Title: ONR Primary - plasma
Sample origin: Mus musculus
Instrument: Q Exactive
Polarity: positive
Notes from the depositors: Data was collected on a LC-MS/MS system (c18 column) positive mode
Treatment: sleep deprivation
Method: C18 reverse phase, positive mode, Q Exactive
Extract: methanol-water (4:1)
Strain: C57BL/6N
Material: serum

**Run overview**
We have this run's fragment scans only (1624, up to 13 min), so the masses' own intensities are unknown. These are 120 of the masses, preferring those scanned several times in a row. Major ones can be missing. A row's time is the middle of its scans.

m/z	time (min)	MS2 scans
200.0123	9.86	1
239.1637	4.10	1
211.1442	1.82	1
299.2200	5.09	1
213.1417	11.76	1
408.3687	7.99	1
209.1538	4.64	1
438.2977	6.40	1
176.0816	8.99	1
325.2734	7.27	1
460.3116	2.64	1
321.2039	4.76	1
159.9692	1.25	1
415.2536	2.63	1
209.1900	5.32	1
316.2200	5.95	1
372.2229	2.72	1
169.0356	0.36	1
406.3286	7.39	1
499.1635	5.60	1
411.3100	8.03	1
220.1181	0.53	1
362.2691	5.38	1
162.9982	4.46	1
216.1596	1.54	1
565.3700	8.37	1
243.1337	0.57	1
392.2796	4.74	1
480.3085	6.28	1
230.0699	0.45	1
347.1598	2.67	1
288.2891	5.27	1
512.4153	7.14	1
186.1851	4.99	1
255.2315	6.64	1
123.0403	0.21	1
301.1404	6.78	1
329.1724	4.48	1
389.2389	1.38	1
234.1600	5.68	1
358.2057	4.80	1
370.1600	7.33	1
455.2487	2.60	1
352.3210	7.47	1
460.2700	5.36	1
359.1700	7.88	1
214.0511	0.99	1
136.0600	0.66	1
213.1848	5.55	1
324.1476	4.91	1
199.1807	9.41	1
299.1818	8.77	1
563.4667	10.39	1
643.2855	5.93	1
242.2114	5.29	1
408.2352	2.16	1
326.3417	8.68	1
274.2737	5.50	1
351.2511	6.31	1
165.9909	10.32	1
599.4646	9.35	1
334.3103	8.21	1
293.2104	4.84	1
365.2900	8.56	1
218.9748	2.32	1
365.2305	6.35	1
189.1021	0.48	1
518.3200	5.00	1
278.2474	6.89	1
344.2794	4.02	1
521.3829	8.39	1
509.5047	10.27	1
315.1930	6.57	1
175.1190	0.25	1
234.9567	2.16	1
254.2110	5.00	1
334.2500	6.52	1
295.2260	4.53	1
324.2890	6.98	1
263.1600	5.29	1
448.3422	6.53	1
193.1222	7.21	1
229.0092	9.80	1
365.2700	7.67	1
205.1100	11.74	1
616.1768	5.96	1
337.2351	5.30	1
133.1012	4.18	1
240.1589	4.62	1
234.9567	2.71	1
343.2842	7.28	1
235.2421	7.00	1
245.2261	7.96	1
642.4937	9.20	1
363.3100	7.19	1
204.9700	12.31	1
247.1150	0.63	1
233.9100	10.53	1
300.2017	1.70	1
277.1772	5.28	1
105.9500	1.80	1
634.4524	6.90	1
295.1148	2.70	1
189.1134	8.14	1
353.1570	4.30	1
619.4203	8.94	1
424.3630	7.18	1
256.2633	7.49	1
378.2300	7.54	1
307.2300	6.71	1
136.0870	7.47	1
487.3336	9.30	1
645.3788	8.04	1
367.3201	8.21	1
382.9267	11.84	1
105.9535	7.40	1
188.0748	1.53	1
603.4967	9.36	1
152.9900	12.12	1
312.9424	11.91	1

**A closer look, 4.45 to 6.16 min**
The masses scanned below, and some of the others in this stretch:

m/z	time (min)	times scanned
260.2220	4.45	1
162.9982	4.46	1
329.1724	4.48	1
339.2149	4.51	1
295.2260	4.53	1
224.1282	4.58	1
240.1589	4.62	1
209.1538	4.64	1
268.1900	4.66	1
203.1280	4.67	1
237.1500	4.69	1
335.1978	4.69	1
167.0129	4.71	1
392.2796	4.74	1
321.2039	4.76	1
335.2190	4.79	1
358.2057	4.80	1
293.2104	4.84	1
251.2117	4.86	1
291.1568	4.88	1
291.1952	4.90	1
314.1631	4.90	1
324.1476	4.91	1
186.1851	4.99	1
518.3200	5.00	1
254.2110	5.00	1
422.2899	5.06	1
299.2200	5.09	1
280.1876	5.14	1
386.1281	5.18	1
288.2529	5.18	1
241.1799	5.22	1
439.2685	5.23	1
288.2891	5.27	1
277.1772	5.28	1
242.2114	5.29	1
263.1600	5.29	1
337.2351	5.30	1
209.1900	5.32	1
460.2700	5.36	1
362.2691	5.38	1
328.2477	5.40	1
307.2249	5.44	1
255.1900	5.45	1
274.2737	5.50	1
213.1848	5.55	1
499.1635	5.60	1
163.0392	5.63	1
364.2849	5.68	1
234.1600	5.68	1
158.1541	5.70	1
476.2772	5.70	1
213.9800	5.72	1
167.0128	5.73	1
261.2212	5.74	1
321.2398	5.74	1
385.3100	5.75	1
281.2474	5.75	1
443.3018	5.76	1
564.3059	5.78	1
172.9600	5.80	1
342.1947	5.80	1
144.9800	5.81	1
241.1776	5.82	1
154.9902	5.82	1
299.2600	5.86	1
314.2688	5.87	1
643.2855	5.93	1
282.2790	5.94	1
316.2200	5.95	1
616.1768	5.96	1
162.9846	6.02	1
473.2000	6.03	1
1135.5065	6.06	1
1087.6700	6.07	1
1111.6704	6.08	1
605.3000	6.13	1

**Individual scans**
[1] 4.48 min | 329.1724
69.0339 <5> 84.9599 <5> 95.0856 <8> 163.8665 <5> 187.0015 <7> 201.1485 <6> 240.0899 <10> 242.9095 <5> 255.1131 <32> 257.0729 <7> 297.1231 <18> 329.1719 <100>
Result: Small ions: 95.0856 C7H11+, 69.0339 C4H5O+. Formula: undetermined. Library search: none.

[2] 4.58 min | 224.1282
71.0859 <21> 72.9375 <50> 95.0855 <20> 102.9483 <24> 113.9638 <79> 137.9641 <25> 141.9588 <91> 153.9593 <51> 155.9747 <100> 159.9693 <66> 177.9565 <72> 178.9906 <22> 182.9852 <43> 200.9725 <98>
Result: Ion formula probably C12H18NO3+. This scan alone may not settle the call. Some main peaks are unassigned, so the spectrum may be mixed.

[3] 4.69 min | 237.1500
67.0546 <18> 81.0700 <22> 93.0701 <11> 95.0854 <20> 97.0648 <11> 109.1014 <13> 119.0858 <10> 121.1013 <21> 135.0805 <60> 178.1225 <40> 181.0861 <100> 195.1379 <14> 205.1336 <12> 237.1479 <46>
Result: Small ions: 135.0805 C9H11O+, 121.1013 C9H13+, 119.0858 C9H11+, 109.1014 C8H13+, 97.0648 C6H9O+, 95.0854 C7H11+, 93.0701 C7H9+, 81.0700 C6H9+, 67.0546 C5H7+. Formula: undetermined. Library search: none.

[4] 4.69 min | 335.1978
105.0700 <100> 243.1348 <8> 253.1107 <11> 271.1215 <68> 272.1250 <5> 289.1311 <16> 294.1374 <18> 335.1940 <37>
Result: Ion C19H23N6+, likely [M+H]+ of C19H22N6; structure open. This scan alone may not settle the call. Estimated probability 0.91.
Peak assignments:
- 335.1940: C19H23N6+ precursor
- 289.1311: C17H15N5+•
- 243.1348: C12H15N6+ (C7H8 lost)
- 105.0700: C8H9+
Candidates for C19H22N6 [M+H]+, with the chance of each:
- 2-N,4-N-bis(2-phenylethyl)-1,3,5-triazine-2,4,6-triamine, Nc1nc(NCCc2ccccc2)nc(NCCc2ccccc2)n1: 0.05
- Cc1ccccc1CNc1nc(N)nc(NCc2ccccc2C)n1 (in silico): 0.04
- Cc1ccc(CNc2nc(N)nc(NCc3ccc(C)cc3)n2)cc1 (in silico): 0.03
- other: 0.88

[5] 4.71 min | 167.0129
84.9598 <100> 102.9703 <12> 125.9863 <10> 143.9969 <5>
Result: Likely inorganic or metal-containing ion. Estimated probability 0.80.

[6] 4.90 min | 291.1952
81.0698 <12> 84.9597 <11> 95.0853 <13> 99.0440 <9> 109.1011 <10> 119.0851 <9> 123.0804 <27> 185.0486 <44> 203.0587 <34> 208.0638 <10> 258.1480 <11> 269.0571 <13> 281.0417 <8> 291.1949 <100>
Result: Ion formula probably C18H27O3+.

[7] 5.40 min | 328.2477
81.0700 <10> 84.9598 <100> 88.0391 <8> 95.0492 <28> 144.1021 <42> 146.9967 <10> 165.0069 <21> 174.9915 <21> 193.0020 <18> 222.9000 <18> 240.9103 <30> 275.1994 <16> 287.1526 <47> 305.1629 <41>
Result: Ion formula probably C18H34NO4+. Some main peaks are unassigned, so the spectrum may be mixed.

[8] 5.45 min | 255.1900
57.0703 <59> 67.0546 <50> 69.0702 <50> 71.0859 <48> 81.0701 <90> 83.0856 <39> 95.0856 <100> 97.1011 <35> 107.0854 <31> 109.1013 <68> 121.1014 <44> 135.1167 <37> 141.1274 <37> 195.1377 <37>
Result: Small ions: 135.1167 C10H15+, 121.1014 C9H13+, 109.1013 C8H13+, 107.0854 C8H11+, 97.1011 C7H13+, 95.0856 C7H11+, 83.0856 C6H11+, 81.0701 C6H9+, 71.0859 C5H11+, 69.0702 C5H9+, 67.0546 C5H7+, 57.0703 C4H9+. Formula: undetermined. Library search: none.

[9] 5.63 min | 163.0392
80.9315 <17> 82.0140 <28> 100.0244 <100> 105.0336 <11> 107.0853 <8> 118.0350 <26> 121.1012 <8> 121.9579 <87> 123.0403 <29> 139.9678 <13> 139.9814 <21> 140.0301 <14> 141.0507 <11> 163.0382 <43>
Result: Ion formula C9H7O3+; adduct and structure open. This scan alone may not settle the call. Some main peaks are unassigned, so the spectrum may be mixed.

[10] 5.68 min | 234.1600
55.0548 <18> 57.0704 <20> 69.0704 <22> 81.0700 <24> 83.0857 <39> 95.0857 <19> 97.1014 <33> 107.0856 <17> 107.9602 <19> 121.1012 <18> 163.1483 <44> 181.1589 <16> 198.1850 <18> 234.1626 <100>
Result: Small ions: 163.1483 C12H19+, 121.1012 C9H13+, 107.0856 C8H11+, 97.1014 C7H13+, 95.0857 C7H11+, 83.0857 C6H11+, 81.0700 C6H9+, 69.0704 C5H9+, 57.0704 C4H9+, 55.0548 C4H7+. Formula candidates: C13H20N3O+, score 0.35. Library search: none.

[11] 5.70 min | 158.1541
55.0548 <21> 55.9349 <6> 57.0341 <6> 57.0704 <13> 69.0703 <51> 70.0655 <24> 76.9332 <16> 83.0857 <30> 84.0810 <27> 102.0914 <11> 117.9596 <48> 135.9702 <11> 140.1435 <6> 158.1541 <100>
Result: Ion C9H20NO+, likely [M+H]+ of C9H19NO; structure open. Estimated probability 0.77.
Peak assignments:
- 158.1541: C9H20NO+ precursor
- 140.1435: C9H18N+ (H2O lost)
- 102.0914: C5H12NO+ (C4H8 lost)
- 84.0810: C5H10N+ (C4H10O lost)
- 83.0857: C6H11+ (C3H9NO lost)
- 70.0655: C4H8N+ (C5H12O lost)
- 69.0703: C5H9+ (C4H11NO lost)
- 57.0704: C4H9+
- 57.0341: C3H5O+
- 55.0548: C4H7+

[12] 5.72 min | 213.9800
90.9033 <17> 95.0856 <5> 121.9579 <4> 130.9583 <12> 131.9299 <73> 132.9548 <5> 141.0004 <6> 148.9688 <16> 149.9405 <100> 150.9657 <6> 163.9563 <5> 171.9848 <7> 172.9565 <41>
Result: Likely inorganic or metal-containing ion. Estimated probability 0.80.

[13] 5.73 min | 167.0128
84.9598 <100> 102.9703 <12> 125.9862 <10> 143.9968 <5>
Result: Likely inorganic or metal-containing ion. Estimated probability 0.80.

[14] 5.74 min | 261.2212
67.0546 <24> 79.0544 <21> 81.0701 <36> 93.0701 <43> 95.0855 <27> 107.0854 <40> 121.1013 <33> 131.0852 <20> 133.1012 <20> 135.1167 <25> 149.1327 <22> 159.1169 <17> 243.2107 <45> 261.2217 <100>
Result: Tentatively the lipid FA 18:3 (C18H30O2, [M+H-H2O]+). Estimated probability 0.53.
Peak assignments:
- 261.2217: C18H29O+ precursor
- 243.2107: C18H27+ (H2O lost)
- 159.1169: C12H15+
- 149.1327: C11H17+
- 135.1167: C10H15+
- 133.1012: C10H13+
- 131.0852: C10H11+
- 121.1013: C9H13+
- 107.0854: C8H11+
- 95.0855: C7H11+
- 93.0701: C7H9+
- 81.0701: C6H9+
- 79.0544: C6H7+
- 67.0546: C5H7+

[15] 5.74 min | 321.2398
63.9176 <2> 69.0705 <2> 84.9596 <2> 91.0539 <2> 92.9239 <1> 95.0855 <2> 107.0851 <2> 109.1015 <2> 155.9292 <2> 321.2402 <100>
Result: Ion formula probably C18H34NaO3+. Estimated probability 0.62.
Peak assignments:
- 321.2402: C18H34NaO3+ precursor
- 109.1015: C8H13+
- 107.0851: C8H11+
- 95.0855: C7H11+
- 91.0539: C7H7+
- 69.0705: C5H9+
Candidates for C18H34O3 [M+Na]+, with the chance of each:
- FA 18:1+1O, CCCCCCCCC1OC1CCCCCCCC(=O)O: 0.48
- 12-Oxooctadecanoic acid, CCCCCCC(=O)CCCCCCCCCCC(=O)O: 0.03
- other: 0.49

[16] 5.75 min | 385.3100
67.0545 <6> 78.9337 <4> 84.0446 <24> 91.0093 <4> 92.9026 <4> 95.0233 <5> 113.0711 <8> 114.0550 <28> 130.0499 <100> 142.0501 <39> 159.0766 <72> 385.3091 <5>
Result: Small ions: 159.0766 C6H11N2O3+, 142.0501 C6H8NO3+, 130.0499 C5H8NO3+, 114.0550 C5H8NO2+, 113.0711 C5H9N2O+, 84.0446 C4H6NO+, 67.0545 C5H7+. Often a marker: 84.0446 (glutamate or glutamine fragment); isomers are possible. Formula: undetermined. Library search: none.

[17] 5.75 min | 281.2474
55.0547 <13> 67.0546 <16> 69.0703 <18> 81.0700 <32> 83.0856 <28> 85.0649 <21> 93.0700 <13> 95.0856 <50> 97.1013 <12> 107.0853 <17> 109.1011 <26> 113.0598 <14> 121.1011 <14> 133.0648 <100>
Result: Ion formula C18H33O2+; adduct and structure open. Estimated probability 1.00.
Peak assignments:
- 121.1011: C9H13+
- 113.0598: C6H9O2+
- 109.1011: C8H13+
- 107.0853: C8H11+
- 97.1013: C7H13+
- 95.0856: C7H11+
- 93.0700: C7H9+
- 85.0649: C5H9O+
- 83.0856: C6H11+
- 81.0700: C6H9+
- 69.0703: C5H9+
- 67.0546: C5H7+
- 55.0547: C4H7+

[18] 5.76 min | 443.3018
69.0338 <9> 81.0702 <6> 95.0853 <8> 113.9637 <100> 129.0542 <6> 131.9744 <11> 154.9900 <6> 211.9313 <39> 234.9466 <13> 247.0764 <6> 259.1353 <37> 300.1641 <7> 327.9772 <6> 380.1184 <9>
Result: Small ions: 95.0853 C7H11+, 81.0702 C6H9+, 69.0338 C4H5O+. Formula: undetermined. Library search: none.

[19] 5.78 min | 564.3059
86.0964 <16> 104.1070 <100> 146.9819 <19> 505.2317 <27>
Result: Tentatively the lipid LPC 20:5 (C28H48NO7P, [M+Na]+). Estimated probability 0.66.
Peak assignments:
- 505.2317: C25H39NaO7P+ (C3H9N lost)
- 146.9819: C2H5NaO4P+
- 104.1070: C5H14NO+
- 86.0964: C5H12N+

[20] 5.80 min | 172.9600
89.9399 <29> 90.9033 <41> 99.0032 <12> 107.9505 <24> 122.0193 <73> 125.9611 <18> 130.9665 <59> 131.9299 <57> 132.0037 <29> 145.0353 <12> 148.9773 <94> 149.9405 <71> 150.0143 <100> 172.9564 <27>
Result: Likely inorganic or metal-containing ion. Estimated probability 0.80.

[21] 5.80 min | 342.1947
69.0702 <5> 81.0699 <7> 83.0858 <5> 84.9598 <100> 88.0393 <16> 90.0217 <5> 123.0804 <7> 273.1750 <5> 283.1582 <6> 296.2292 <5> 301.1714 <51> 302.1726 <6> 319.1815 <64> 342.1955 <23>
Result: Small ions: 123.0804 C8H11O+, 88.0393 C3H6NO2+, 81.0699 C6H9+, 69.0702 C5H9+. Formula: undetermined. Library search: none.

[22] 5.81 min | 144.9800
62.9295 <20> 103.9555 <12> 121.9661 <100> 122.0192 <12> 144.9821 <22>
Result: Likely inorganic or metal-containing ion. Estimated probability 0.80.

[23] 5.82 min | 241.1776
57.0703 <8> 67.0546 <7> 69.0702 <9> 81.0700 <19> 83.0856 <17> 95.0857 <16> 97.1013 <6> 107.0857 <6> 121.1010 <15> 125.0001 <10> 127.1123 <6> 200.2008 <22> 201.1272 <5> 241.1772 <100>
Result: Small ions: 57.0703 C4H9+. Formula: undetermined. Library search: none.

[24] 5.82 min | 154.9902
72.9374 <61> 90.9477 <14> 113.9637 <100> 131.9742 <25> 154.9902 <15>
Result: Likely inorganic or metal-containing ion. Estimated probability 0.80.

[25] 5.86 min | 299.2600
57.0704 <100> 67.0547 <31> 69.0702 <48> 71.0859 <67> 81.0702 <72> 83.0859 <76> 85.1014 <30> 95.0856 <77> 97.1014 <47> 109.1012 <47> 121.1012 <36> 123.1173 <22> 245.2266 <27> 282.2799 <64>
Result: Small ions: 123.1173 C9H15+, 109.1012 C8H13+, 97.1014 C7H13+, 95.0856 C7H11+, 85.1014 C6H13+, 83.0859 C6H11+, 81.0702 C6H9+, 71.0859 C5H11+, 69.0702 C5H9+, 67.0547 C5H7+, 57.0704 C4H9+. Formula: undetermined. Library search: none.

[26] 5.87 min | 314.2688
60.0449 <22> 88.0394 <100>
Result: Ion formula C18H36NO3+; adduct and structure open. This scan alone may not settle the call. Estimated probability 0.90.

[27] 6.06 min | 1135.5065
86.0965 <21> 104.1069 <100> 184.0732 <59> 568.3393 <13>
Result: Small ions: 104.1069 C5H14NO+, 86.0965 C5H12N+. Often a marker: 104.1069 (choline); isomers are possible. Formula: undetermined. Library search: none.

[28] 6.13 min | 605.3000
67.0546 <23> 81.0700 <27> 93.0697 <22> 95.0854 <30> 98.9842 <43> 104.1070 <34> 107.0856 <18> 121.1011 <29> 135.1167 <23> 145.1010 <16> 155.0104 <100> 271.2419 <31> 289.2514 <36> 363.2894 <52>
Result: Small ions: 145.1010 C11H13+, 135.1167 C10H15+, 121.1011 C9H13+, 107.0856 C8H11+, 104.1070 C5H14NO+, 95.0854 C7H11+, 93.0697 C7H9+, 81.0700 C6H9+, 67.0546 C5H7+. Often a marker: 104.1070 (choline); isomers are possible. Formula: undetermined. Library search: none.

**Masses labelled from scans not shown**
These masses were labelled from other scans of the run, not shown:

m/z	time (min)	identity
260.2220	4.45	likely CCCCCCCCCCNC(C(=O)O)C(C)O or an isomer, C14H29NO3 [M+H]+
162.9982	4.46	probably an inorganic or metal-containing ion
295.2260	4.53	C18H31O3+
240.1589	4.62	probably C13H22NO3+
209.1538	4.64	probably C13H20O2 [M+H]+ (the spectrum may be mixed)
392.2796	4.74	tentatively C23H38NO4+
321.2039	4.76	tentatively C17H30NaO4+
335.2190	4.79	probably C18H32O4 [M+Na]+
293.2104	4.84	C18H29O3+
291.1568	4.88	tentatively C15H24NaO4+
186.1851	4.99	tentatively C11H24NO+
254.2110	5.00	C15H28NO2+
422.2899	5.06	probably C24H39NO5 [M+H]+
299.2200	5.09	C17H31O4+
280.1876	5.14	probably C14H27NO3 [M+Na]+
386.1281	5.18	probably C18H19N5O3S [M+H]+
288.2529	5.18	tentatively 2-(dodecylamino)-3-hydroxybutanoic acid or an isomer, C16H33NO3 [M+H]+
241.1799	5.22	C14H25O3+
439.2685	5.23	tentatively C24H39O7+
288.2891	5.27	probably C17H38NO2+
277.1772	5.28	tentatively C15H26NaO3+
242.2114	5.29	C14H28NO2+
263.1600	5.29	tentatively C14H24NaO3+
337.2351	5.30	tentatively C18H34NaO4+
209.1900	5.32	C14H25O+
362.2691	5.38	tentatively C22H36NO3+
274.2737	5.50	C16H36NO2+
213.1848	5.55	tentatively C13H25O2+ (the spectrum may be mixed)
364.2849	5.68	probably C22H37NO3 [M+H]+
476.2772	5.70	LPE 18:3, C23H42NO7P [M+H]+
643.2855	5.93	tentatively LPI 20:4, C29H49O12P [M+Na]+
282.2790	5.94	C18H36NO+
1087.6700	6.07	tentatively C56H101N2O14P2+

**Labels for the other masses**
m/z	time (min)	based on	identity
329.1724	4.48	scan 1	unknown
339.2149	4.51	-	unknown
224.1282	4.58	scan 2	tentatively C12H18NO3+ (the spectrum may be mixed)
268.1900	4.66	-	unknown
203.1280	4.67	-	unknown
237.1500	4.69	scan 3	unknown
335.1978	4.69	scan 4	probably C19H22N6 [M+H]+
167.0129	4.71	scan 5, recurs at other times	probably an inorganic or metal-containing ion (perhaps background, or a peak's tail)
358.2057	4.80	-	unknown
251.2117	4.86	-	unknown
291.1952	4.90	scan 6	tentatively C18H27O3+
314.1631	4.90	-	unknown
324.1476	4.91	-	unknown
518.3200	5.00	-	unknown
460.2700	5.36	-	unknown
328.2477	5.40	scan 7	tentatively C18H34NO4+ (the spectrum may be mixed)
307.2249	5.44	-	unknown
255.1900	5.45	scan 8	unknown
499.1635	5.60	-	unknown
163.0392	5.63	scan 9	probably C9H7O3+ (the spectrum may be mixed)
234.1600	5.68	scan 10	unknown
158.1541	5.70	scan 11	probably C9H19NO [M+H]+
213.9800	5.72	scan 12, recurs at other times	probably an inorganic or metal-containing ion (perhaps background, or a peak's tail)
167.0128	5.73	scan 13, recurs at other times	probably an inorganic or metal-containing ion (perhaps background, or a peak's tail)
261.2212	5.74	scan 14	tentatively FA 18:3, C18H30O2 [M+H-H2O]+
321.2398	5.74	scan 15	tentatively C18H34NaO3+
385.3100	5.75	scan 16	unknown
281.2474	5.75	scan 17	C18H33O2+
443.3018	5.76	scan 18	unknown
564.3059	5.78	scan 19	tentatively LPC 20:5, C28H48NO7P [M+Na]+
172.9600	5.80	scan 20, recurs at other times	probably an inorganic or metal-containing ion (perhaps background, or a peak's tail)
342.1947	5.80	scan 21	unknown
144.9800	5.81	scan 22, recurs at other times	probably an inorganic or metal-containing ion (perhaps background, or a peak's tail)
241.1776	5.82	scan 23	unknown
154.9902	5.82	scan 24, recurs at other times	probably an inorganic or metal-containing ion (perhaps background, or a peak's tail)
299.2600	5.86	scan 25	unknown
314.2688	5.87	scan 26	probably C18H36NO3+
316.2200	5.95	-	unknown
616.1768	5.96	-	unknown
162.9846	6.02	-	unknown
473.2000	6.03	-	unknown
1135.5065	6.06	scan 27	unknown
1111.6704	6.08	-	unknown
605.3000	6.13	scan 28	unknown